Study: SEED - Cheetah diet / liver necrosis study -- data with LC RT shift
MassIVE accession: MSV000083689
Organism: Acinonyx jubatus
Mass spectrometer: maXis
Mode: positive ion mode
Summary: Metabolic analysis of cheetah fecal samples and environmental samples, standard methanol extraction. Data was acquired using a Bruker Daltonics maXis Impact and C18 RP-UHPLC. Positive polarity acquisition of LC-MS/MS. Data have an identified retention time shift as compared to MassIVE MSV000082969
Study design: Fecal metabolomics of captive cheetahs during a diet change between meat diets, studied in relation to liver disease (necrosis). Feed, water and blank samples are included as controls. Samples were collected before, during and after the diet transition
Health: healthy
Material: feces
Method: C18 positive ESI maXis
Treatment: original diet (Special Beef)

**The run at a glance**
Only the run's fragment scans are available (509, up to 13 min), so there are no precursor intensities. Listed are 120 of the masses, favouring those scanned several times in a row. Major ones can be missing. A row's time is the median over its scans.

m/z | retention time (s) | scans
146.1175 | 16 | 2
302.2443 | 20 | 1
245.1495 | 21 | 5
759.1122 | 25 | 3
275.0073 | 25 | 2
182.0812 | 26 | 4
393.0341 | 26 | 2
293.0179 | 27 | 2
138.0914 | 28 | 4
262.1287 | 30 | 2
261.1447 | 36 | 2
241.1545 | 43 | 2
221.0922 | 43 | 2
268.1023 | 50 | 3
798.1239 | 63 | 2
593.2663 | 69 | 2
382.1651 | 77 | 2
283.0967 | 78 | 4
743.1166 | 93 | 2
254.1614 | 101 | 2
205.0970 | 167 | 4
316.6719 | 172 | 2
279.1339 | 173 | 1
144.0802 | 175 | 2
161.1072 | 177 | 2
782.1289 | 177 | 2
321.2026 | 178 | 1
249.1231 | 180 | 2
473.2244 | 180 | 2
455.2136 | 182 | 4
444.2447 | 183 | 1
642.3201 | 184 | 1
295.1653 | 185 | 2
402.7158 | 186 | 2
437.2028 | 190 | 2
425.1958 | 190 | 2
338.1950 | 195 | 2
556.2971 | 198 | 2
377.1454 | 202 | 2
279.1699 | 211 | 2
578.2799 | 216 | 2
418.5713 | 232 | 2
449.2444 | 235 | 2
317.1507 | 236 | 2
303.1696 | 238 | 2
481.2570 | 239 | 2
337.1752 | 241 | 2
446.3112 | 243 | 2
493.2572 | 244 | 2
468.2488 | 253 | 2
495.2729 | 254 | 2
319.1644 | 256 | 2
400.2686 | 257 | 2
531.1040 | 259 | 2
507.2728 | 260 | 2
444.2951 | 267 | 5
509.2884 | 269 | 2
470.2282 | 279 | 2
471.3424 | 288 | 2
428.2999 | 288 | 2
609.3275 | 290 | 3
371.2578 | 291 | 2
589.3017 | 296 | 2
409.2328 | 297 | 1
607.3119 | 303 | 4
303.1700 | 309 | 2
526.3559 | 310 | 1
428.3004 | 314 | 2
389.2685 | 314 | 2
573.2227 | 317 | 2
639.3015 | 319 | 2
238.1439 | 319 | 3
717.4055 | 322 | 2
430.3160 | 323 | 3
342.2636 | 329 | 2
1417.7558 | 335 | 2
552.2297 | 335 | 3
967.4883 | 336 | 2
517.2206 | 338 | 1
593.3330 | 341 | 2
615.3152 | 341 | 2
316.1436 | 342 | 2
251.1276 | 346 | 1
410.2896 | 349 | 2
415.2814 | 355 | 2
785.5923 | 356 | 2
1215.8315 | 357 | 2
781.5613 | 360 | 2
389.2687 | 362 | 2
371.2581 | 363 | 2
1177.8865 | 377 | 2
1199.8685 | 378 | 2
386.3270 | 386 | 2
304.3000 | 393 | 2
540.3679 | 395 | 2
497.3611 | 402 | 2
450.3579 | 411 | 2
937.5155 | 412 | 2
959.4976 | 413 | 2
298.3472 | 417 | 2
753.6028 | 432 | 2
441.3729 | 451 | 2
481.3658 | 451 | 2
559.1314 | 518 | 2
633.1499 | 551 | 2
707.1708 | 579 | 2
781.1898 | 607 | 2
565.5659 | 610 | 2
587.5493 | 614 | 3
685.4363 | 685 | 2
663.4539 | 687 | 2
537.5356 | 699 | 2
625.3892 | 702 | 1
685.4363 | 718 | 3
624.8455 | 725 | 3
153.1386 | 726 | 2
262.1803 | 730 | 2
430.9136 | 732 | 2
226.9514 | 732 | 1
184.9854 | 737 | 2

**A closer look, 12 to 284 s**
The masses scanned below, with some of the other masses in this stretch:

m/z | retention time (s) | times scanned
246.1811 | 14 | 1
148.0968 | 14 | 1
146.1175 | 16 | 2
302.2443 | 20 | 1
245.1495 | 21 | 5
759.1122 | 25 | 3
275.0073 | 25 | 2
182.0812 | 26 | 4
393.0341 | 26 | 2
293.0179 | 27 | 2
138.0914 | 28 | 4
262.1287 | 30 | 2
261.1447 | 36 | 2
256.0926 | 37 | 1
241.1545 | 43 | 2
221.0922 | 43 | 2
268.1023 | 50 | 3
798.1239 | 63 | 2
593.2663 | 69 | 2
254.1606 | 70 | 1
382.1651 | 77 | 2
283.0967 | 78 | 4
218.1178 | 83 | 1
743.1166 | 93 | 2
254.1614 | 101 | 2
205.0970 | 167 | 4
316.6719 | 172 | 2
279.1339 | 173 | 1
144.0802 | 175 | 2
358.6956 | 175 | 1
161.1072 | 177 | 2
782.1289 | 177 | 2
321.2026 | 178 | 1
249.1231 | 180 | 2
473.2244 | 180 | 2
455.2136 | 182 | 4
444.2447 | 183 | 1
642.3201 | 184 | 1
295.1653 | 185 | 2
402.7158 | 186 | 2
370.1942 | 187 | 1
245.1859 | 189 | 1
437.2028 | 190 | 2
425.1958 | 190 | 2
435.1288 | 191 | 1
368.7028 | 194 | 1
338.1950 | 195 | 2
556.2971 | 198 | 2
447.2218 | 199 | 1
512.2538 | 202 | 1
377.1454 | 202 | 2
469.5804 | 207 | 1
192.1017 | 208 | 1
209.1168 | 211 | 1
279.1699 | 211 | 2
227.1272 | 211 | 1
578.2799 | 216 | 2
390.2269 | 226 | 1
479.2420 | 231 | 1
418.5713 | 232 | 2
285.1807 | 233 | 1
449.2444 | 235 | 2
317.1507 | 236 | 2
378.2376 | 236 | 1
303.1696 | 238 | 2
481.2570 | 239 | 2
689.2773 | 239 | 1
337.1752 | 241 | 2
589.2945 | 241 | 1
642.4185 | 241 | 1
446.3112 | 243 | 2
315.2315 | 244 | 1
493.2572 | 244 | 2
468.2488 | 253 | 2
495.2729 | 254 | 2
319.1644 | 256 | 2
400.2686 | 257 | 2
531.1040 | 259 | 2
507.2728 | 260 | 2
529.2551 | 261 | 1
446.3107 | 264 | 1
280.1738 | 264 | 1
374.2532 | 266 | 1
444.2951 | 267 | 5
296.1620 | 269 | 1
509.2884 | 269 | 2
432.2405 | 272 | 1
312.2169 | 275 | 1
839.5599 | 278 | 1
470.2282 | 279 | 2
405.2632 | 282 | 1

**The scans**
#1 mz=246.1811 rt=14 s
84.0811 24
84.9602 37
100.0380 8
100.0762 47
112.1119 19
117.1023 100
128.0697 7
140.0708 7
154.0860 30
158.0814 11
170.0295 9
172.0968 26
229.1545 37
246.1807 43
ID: The ion is C11H24N3O3+. (p = 0.94).
Annotated peaks:
84.0811 C5H10N+
100.0762 C5H10NO+
112.1119 C7H14N+
117.1023 C5H13N2O+
128.0697 C6H10NO2+
154.0860 C8H12NO2+
158.0814 C7H12NO3+ (C4H12N2 lost)
172.0968 C8H14NO3+ (C3H10N2 lost)
229.1545 C11H21N2O3+ (NH3 lost)
246.1807 precursor
Structure candidates for C11H23N3O3 [M+H]+, most likely first:
N8-succinylspermidine, NCCCNCCCCNC(=O)CCC(=O)O, p=0.15
something else, p=0.85

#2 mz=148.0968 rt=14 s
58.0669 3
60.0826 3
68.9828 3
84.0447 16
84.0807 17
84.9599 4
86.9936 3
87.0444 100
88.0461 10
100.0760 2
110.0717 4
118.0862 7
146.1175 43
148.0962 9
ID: The ion is C6H14NO3+. (p = 0.98).
Annotated peaks:
84.0447 C4H6NO+
84.0807 C5H10N+ (CH2O2 + H2O lost)
87.0444 C4H7O2+ (C2H7NO lost)
118.0862 C5H12NO2+ (CH2O lost)
148.0962 precursor

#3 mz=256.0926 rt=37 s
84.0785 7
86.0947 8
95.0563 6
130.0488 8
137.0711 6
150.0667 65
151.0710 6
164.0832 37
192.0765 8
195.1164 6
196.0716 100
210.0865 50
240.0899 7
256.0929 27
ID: Mass differences fit CH2O2 to 210.0865, C2H4O2 to 196.0716. Ranked ion formulas (unconfirmed): C10H14N3O5+ 0.85. The first would be C10H13N3O5 as [M+H]+. Assuming C10H14N3O5+: fragment formulas: 210.0865 C9H12N3O3+, 196.0716 C8H10N3O3+, 192.0765 C9H10N3O2+, 150.0667 C7H8N3O+, 137.0711 C7H9N2O+. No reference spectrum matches.

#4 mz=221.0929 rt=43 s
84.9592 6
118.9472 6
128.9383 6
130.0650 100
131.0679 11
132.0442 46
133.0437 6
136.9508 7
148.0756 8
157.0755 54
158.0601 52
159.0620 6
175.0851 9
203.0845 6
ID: Ion C11H13N2O3+, likely [M+H]+ of C11H12N2O3; structure open. (p = 0.97).
Annotated peaks:
130.0650 C9H8N+ (C2H5NO3 lost)
132.0442 C8H6NO+ (C3H7NO2 lost)
148.0756 C9H10NO+ (C2H3NO2 lost)
157.0755 C10H9N2+ (CH2O2 + H2O lost)
158.0601 C10H8NO+ (CH5NO2 lost)
Structure candidates for C11H12N2O3 [M+H]+, most likely first:
Oxindolylalanine, NC(CC1C(=O)Nc2ccccc21)C(=O)O, p=0.39
2-amino-3-(3-hydroxyindol-3-yl)propanoic acid, NC(CC1(O)C=Nc2ccccc21)C(=O)O, p=0.05
2-(3-amino-2-oxo-3,4-dihydro-1H-quinolin-4-yl)acetic acid, NC1C(=O)Nc2ccccc2C1CC(=O)O, p=0.04
NC1CC2(O)C(O)c3ccccc3N2C1=O (in silico), p=0.03
something else, p=0.49

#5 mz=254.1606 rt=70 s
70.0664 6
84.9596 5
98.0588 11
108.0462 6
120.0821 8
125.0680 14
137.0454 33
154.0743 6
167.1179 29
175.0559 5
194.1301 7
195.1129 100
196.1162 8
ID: Ion C11H20N5O2+, likely [M+H]+ of C11H19N5O2; structure open. (p = 0.96). Likely class: Carboxylic acids and derivatives.
Annotated peaks:
137.0454 C5H5N4O+
167.1179 C9H15N2O+ (C2H5N3O lost)
195.1129 C10H15N2O2+ (CH5N3 lost)
Structure candidates for C11H19N5O2 [M+H]+, most likely first:
Verpacamide A, NC(N)=NCCCC1NC(=O)C2CCCN2C1=O, p=0.31
something else, p=0.69

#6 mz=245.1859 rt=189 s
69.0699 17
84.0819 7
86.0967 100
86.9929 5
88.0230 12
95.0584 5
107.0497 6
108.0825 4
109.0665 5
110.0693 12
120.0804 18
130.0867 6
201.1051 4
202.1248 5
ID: Ion C12H25N2O3+, likely [M+H]+ of C12H24N2O3; structure open. (p = 0.95). Likely class: Carboxylic acids and derivatives.
Annotated peaks:
69.0699 C5H9+
86.0967 C5H12N+
107.0497 C7H7O+
120.0804 C8H10N+
130.0867 C6H12NO2+
Structure candidates for C12H24N2O3 [M+H]+, most likely first:
Leucylleucine, CC(C)CC(N)C(=O)NC(CC(C)C)C(=O)O, p=0.07
H-Leu-Ile-OH, CCC(C)C(NC(=O)C(N)CC(C)C)C(=O)O, p=0.05
something else, p=0.88

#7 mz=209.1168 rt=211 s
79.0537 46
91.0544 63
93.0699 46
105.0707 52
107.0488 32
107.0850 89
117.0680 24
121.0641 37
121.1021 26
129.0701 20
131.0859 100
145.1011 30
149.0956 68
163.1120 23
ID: The ion is C12H17O3+. (p = 1.00).
Annotated peaks:
79.0537 C6H7+
91.0544 C7H7+
93.0699 C7H9+
105.0707 C8H9+
107.0488 C7H7O+
107.0850 C8H11+
121.0641 C8H9O+ (C4H8O2 lost)
121.1021 C9H13+ (C3H4O3 lost)
129.0701 C10H9+
131.0859 C10H11+ (C2H6O3 lost)
145.1011 C11H13+ (CH2O2 + H2O lost)
149.0956 C10H13O+ (C2H4O2 lost)
163.1120 C11H15O+ (CH2O2 lost)

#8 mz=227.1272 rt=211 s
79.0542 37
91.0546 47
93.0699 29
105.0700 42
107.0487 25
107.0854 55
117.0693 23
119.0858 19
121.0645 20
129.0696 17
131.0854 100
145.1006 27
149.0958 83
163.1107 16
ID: 12-hydroxyjasmonic acid, C12H18O4, [M+H]+, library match (level 2). SMILES C(O)CC=CCC1C(=O)CCC1CC(=O)O. Class: Fatty Acyls.
Annotated peaks:
79.0542 C6H7+
91.0546 C7H7+
93.0699 C7H9+
105.0700 C8H9+
107.0487 C7H7O+
107.0854 C8H11+
117.0693 C9H9+
119.0858 C9H11+
121.0645 C8H9O+
129.0696 C10H9+
131.0854 C10H11+
145.1006 C11H13+
149.0958 C10H13O+ (C2H6O3 lost)
163.1107 C11H15O+ (CH2O2 + H2O lost)

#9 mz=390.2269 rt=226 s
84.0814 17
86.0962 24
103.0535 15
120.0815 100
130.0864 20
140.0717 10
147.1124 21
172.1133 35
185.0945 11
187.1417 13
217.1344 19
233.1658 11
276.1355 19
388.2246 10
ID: Ion formula probably C22H32NO5+. (p = 0.76).
Annotated peaks:
84.0814 C5H10N+
86.0962 C5H12N+
103.0535 C8H7+
120.0815 C8H10N+
130.0864 C6H12NO2+
276.1355 C16H20O4+•

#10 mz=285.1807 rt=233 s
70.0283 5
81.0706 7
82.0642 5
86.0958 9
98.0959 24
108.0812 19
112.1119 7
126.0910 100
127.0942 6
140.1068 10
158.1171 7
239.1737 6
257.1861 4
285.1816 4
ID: Ion C14H25N2O4+, likely [M+H]+ of C14H24N2O4; structure open. (p = 0.80). Likely class: Carboxylic acids and derivatives.
Annotated peaks:
70.0283 C3H4NO+
81.0706 C6H9+
82.0642 C5H8N+
86.0958 C5H12N+
98.0959 C6H12N+
108.0812 C7H10N+
112.1119 C7H14N+
126.0910 C7H12NO+
140.1068 C8H14NO+
158.1171 C8H16NO2+
257.1861 C13H25N2O3+ (CO lost)
285.1816 precursor

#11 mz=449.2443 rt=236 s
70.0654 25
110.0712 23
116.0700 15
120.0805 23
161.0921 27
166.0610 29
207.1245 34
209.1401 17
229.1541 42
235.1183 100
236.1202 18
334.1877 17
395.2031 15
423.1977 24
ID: Likely magnesium adduct ion: MgC17H37N4O8+. (p = 0.81)

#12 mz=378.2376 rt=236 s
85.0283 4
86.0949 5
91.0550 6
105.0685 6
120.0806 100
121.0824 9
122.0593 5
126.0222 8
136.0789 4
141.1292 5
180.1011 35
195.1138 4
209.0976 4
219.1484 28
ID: Ion C20H32N3O4+, likely [M+H]+ of C20H31N3O4; structure open. (p = 0.91). Likely class: Polypeptides. A better scan would help confirm this.
Annotated peaks:
85.0283 C4H5O2+
91.0550 C7H7+
120.0806 C8H10N+
122.0593 C7H8NO+
180.1011 C10H14NO2+
219.1484 C13H19N2O+
Structure candidates for C20H31N3O4 [M+H]+, most likely first:
Val-Leu-Phe, CC(C)CC(NC(=O)C(N)C(C)C)C(=O)NC(Cc1ccccc1)C(=O)O, p=0.17
Val-Ile-Phe, CCC(C)C(NC(=O)C(N)C(C)C)C(=O)NC(Cc1ccccc1)C(=O)O, p=0.07
something else, p=0.76

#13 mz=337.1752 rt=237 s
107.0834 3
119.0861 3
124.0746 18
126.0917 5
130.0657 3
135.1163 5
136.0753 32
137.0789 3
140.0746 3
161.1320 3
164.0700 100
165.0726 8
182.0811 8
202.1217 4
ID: Ion formula probably C17H25N2O5+. (p = 0.54).
Annotated peaks:
124.0746 C7H10NO+
126.0917 C7H12NO+
135.1163 C10H15+
136.0753 C8H10NO+
164.0700 C9H10NO2+
182.0811 C9H12NO3+
202.1217 C13H16NO+

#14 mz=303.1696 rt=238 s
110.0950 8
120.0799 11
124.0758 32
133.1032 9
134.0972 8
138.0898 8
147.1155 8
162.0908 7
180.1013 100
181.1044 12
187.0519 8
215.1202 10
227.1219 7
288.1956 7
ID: Ion formula probably C17H23N2O3+. (p = 0.63).
Annotated peaks:
120.0799 C8H10N+
124.0758 C7H10NO+
134.0972 C9H12N+
162.0908 C10H12NO+
180.1013 C10H14NO2+

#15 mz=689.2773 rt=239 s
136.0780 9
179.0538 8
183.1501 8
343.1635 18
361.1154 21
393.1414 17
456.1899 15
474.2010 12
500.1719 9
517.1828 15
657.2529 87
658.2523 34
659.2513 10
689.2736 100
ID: Mass differences fit CH4O to 657.2529. Formula: undetermined. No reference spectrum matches.

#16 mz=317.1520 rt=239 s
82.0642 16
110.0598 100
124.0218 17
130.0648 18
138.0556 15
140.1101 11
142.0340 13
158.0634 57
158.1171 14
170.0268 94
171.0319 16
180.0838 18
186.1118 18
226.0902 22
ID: Low-mass fragments fit 158.1171 C8H16NO2+, 130.0648 C9H8N+, 110.0598 C6H8NO+. Possible markers: 130.0648 (indole methylene). Ranked ion formulas (unconfirmed): C14H25N2O4S+ 0.19. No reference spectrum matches.

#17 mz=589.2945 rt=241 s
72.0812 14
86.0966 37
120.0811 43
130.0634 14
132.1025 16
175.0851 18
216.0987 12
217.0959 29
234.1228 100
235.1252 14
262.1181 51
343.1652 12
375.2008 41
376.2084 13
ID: Low-mass fragments fit 120.0811 C8H10N+, 86.0966 C5H12N+, 72.0812 C4H10N+. Possible markers: 120.0811 (phenylalanine immonium), 86.0966 (leucine or isoleucine immonium). Formula: undetermined. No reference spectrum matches.

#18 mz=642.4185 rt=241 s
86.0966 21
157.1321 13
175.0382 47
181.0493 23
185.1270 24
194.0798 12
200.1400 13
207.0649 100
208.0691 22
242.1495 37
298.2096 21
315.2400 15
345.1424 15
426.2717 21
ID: Ion C30H56N7O8+, likely [M+H]+ of C30H55N7O8; structure open. (p = 0.88). Likely class: Carboxylic acids and derivatives. A better scan would help confirm this.
Annotated peaks:
86.0966 C5H12N+
175.0382 C10H7O3+
181.0493 C9H9O4+
194.0798 C8H10N4O2+•
200.1400 C9H18N3O2+
207.0649 C11H11O4+
242.1495 C11H20N3O3+
426.2717 C20H36N5O5+

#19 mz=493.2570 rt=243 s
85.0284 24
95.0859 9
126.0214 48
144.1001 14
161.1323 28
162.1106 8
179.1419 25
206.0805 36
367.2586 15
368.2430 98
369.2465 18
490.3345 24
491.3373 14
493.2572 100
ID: Low-mass fragments fit 161.1323 C12H17+, 95.0859 C7H11+, 85.0284 C4H5O2+. Formula: undetermined. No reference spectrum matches.

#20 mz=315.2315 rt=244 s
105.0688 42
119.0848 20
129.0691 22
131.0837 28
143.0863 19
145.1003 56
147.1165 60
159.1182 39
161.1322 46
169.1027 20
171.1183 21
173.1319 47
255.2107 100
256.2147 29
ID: Mass differences fit C2H4O2 to 255.2107. Low-mass fragments fit 173.1319 C13H17+, 161.1322 C12H17+, 147.1165 C11H15+. Formula: undetermined. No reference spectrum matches.

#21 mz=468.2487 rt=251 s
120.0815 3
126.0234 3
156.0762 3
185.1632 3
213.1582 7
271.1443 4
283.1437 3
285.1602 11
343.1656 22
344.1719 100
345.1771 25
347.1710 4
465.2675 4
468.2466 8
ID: Ion formula probably C26H34N3O5+. A better scan would help confirm this. (p = 0.74).
Annotated peaks:
285.1602 C17H21N2O2+
343.1656 C19H23N2O4+
344.1719 C19H24N2O4+•
468.2466 precursor

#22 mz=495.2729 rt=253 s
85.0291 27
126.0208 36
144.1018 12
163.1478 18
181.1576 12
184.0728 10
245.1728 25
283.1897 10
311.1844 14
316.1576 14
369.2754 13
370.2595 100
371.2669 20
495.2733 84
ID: Ion C22H43N2O8S+, likely [M+H]+ of C22H42N2O8S; structure open. (p = 0.85).
Annotated peaks:
85.0291 C4H5O2+
144.1018 C7H14NO2+
163.1478 C12H19+
181.1576 C12H21O+
283.1897 C16H27O4+
311.1844 C17H27O5+
316.1576 C15H26NO4S+
369.2754 C20H37N2O4+
370.2595 C20H36NO5+
495.2733 precursor
Structure candidates for C22H42N2O8S [M+H]+, most likely first:
C[N+](C)(C)CC(CC(=O)[O-])OC(=O)CCCCCCCCCCCC(=O)NCCS(=O)(=O)O (in silico), p=0.21
something else, p=0.79

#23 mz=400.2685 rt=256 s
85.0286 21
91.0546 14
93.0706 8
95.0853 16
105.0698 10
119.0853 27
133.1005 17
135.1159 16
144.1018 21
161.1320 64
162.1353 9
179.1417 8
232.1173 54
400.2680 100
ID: Tentatively the lipid CAR 14:2;O2 (C21H37NO6, [M+H]+). (p = 0.82).
Annotated peaks:
85.0286 C4H5O2+
91.0546 C7H7+
93.0706 C7H9+
95.0853 C7H11+
105.0698 C8H9+
119.0853 C9H11+
133.1005 C10H13+
135.1159 C10H15+
144.1018 C7H14NO2+
161.1320 C12H17+
232.1173 C10H18NO5+
400.2680 precursor

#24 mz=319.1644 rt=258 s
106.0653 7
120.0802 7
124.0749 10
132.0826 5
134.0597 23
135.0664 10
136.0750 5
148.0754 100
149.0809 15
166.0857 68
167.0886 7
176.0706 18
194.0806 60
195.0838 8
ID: Ion C17H23N2O4+, likely [M+H]+ of C17H22N2O4; structure open. (p = 0.88).
Annotated peaks:
106.0653 C7H8N+
120.0802 C8H10N+
124.0749 C7H10NO+
134.0597 C8H8NO+
136.0750 C8H10NO+
148.0754 C9H10NO+
166.0857 C9H12NO2+
176.0706 C10H10NO2+
194.0806 C10H12NO3+

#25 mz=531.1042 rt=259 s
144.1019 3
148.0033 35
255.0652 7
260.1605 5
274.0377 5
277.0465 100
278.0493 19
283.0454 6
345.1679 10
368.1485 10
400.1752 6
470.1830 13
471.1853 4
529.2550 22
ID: The ion is C30H20NaO8+. Much of the strong signal is not assigned to this ion.

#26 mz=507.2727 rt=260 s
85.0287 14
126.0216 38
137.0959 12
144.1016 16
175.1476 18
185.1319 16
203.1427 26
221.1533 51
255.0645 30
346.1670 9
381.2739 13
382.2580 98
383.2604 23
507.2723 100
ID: Ion formula probably C23H43N2O8S+. (p = 0.51).
Annotated peaks:
85.0287 C4H5O2+
126.0216 C2H8NO3S+
137.0959 C9H13O+
144.1016 C7H14NO2+
175.1476 C13H19+
185.1319 C14H17+
203.1427 C14H19O+
221.1533 C14H21O2+
346.1670 C16H28NO5S+
381.2739 C21H37N2O4+
382.2580 C21H36NO5+
507.2723 precursor

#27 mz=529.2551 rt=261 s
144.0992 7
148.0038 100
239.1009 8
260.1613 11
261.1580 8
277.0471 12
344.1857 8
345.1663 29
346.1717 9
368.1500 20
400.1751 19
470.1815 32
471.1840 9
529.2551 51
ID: Ion formula probably C23H42N2NaO8S+. (p = 0.65).
Annotated peaks:
239.1009 C9H16N2NaO4+
260.1613 C14H23NNaO2+
261.1580 C13H22N2NaO2+
368.1500 C16H27NNaO5S+
400.1751 C17H31NNaO6S+
470.1815 C20H33NNaO8S+ (C3H9N lost)
529.2551 precursor

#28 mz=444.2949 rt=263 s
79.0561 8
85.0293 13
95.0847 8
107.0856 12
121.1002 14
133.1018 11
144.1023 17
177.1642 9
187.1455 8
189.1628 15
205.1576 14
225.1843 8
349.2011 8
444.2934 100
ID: Ion formula probably C23H42NO7+. (p = 0.69).
Annotated peaks:
85.0293 C4H5O2+
95.0847 C7H11+
107.0856 C8H11+
121.1002 C9H13+
133.1018 C10H13+
144.1023 C7H14NO2+
177.1642 C13H21+
189.1628 C14H21+
205.1576 C14H21O+
225.1843 C14H25O2+
349.2011 C20H29O5+
444.2934 precursor

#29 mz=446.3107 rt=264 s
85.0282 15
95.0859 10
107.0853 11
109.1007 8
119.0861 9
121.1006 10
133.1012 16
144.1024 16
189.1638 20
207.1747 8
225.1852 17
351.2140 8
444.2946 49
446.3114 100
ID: Ranked ion formulas (unconfirmed): C23H44NO7+ 0.74. Assuming C23H44NO7+: fragment formulas: 225.1852 C14H25O2+, 207.1747 C14H23O+, 189.1638 C14H21+, 144.1024 C7H14NO2+, 133.1012 C10H13+, 121.1006 C9H13+, 119.0861 C9H11+, 109.1007 C8H13+, 107.0853 C8H11+, 95.0859 C7H11+, 85.0282 C4H5O2+. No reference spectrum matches.

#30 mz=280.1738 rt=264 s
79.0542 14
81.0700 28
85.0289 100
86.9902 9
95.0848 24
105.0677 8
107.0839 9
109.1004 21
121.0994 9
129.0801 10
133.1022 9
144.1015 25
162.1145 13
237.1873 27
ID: Low-mass fragments fit 144.1015 C7H14NO2+, 81.0700 C6H9+, 79.0542 C6H7+. Formula: undetermined. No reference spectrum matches.

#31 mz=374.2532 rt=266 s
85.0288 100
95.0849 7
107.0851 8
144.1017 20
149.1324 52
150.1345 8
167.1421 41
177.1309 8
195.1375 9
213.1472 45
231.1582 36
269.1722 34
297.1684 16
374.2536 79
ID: acylcarnitine; CAR 12:1;O2; C19H35NO6; [M+H]+. The places of the oxygens and of any double bond are not determined.
Annotated peaks:
85.0288 C4H5O2+
95.0849 C7H11+
107.0851 C8H11+
144.1017 C7H14NO2+
149.1324 C11H17+
167.1421 C11H19O+
195.1375 C12H19O2+
231.1582 C12H23O4+
297.1684 C16H25O5+
374.2536 precursor

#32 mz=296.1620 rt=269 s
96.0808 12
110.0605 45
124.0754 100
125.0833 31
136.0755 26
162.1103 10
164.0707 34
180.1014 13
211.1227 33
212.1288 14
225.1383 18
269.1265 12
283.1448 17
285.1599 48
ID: Low-mass fragments fit 136.0755 C8H10NO+, 124.0754 C7H10NO+, 110.0605 C6H8NO+, 96.0808 C6H10N+. Possible markers: 136.0755 (tyrosine immonium). Formula: undetermined. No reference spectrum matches.

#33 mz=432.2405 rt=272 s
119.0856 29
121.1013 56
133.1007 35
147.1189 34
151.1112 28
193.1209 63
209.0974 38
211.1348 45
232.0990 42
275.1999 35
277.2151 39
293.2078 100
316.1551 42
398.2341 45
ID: Ion formula probably C21H38NO6S+. (p = 0.65).
Annotated peaks:
119.0856 C9H11+
121.1013 C9H13+
133.1007 C10H13+
151.1112 C10H15O+
211.1348 C15H17N+•
275.1999 C18H27O2+
277.2151 C18H29O2+

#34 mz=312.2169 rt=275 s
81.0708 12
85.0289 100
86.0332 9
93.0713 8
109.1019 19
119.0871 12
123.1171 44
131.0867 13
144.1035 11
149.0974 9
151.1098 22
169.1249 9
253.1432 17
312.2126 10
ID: The ion is C17H30NO4+. (p = 0.98). Likely class: Fatty Acyls. A better scan would help confirm this.
Annotated peaks:
81.0708 C6H9+
85.0289 C4H5O2+
109.1019 C8H13+
123.1171 C9H15+
253.1432 C14H21O4+ (C3H9N lost)

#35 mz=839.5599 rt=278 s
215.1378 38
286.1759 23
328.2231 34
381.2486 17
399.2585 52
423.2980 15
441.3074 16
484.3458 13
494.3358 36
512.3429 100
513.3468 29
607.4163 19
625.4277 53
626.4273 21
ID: Ion formula probably C48H80NaO10+. A better scan would help confirm this. (p = 0.65).
Annotated peaks:
381.2486 C18H37O8+
399.2585 C18H39O9+
494.3358 C30H47NaO4+•
607.4163 C33H60NaO8+
625.4277 C33H62NaO9+
Structure candidates for C24H40O5 [2M+Na]+, most likely first:
cholic acid, CC(CCC(=O)O)C1CCC2C3C(O)CC4CC(O)CCC4(C)C3CC(O)C12C, p=0.13
3a,4b,12a-Trihydroxy-5b-cholanoic acid, CC(CCC(=O)O)C1CCC2C3CCC4C(O)C(O)CCC4(C)C3CC(O)C12C, p=0.03
something else, p=0.84

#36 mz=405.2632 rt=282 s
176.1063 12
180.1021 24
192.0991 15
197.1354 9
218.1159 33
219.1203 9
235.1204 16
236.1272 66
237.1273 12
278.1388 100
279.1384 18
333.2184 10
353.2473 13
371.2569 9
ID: The ion is C24H37O5+. A better scan would help confirm this. Much of the strong signal is not assigned to this ion.

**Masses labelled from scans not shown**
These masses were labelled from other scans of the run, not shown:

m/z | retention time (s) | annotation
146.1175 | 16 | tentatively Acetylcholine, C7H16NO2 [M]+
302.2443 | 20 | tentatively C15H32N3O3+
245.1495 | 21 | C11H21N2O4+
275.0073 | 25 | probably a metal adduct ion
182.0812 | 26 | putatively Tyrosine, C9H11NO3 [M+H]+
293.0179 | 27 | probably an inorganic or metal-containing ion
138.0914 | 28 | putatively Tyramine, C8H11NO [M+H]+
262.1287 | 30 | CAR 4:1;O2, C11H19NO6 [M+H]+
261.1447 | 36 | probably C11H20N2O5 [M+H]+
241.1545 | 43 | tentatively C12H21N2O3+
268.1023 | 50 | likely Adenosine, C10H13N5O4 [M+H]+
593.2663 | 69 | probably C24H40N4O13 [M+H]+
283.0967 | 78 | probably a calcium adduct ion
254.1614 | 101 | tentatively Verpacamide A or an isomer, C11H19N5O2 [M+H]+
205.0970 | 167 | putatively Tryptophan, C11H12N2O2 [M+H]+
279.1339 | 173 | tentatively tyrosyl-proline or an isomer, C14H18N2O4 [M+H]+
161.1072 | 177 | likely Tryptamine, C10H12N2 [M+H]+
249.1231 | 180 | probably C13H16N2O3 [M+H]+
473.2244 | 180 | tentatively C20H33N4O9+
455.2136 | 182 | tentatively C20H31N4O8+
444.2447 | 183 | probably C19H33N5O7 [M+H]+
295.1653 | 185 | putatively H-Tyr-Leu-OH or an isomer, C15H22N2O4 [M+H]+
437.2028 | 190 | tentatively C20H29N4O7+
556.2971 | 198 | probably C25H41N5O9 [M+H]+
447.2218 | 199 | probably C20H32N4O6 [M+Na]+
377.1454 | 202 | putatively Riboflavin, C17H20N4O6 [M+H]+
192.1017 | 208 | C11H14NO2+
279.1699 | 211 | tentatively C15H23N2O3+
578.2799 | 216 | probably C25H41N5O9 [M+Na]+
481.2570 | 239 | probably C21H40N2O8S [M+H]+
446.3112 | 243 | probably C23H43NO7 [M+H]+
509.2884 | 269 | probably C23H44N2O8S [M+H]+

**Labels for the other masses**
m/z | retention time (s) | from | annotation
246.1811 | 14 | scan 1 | C11H24N3O3+
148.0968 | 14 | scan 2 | C6H14NO3+
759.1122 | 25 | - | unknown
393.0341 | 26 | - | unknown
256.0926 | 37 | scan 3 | unknown
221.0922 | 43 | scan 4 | probably C11H12N2O3 [M+H]+
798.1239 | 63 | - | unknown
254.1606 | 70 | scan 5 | probably C11H19N5O2 [M+H]+
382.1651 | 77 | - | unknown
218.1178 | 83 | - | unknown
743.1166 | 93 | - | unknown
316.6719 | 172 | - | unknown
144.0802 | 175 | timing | probably [M+H-NH3]+ of the molecule that gives 161.1072 (likely Tryptamine)
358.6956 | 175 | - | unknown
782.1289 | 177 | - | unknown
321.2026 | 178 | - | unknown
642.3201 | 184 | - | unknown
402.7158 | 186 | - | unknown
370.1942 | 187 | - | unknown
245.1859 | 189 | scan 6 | probably C12H24N2O3 [M+H]+
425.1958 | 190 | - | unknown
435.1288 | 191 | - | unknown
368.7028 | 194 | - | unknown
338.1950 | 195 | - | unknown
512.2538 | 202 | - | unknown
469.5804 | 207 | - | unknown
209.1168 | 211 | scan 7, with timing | probably [M+H-H2O]+ of the molecule that gives 227.1272 (putatively 12-hydroxyjasmonic acid)
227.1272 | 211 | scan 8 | putatively 12-hydroxyjasmonic acid, C12H18O4 [M+H]+
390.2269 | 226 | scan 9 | tentatively C22H32NO5+
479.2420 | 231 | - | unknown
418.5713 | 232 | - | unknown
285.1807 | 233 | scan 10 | probably C14H24N2O4 [M+H]+
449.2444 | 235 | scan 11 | probably a magnesium adduct ion
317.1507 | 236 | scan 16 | unknown
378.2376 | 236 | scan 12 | probably C20H31N3O4 [M+H]+
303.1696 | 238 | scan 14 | tentatively C17H23N2O3+
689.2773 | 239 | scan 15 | unknown
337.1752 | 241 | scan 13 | tentatively C17H25N2O5+
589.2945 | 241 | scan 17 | unknown
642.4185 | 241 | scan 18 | probably C30H55N7O8 [M+H]+
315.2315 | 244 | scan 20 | unknown
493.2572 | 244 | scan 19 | unknown
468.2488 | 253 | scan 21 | tentatively C26H34N3O5+
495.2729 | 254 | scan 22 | probably C22H42N2O8S [M+H]+
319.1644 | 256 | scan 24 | probably C17H22N2O4 [M+H]+
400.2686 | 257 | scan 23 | tentatively CAR 14:2;O2, C21H37NO6 [M+H]+
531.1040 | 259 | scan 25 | probably C30H20NaO8+ (the spectrum may be mixed)
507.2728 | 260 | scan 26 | tentatively C23H43N2O8S+
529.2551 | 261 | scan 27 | tentatively C23H42N2NaO8S+
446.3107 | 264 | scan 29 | unknown
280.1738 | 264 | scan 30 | unknown
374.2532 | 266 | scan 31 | CAR 12:1;O2, C19H35NO6 [M+H]+
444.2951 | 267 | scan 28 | tentatively C23H42NO7+
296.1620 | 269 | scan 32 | unknown
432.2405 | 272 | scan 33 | tentatively C21H38NO6S+
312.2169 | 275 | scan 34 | probably C17H30NO4+
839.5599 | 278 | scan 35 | tentatively C48H80NaO10+
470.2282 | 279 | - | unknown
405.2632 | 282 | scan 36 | probably C24H37O5+ (the spectrum may be mixed)

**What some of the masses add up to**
- At 177 s, 2 masses probably come from one molecule, likely Tryptamine (C10H12N2): 161.1072 [M+H]+ and 144.0802 [M+H-NH3]+.
- At 211 s, 2 masses probably come from one molecule, putatively 12-hydroxyjasmonic acid (C12H18O4): 227.1272 [M+H]+ and 209.1168 [M+H-H2O]+.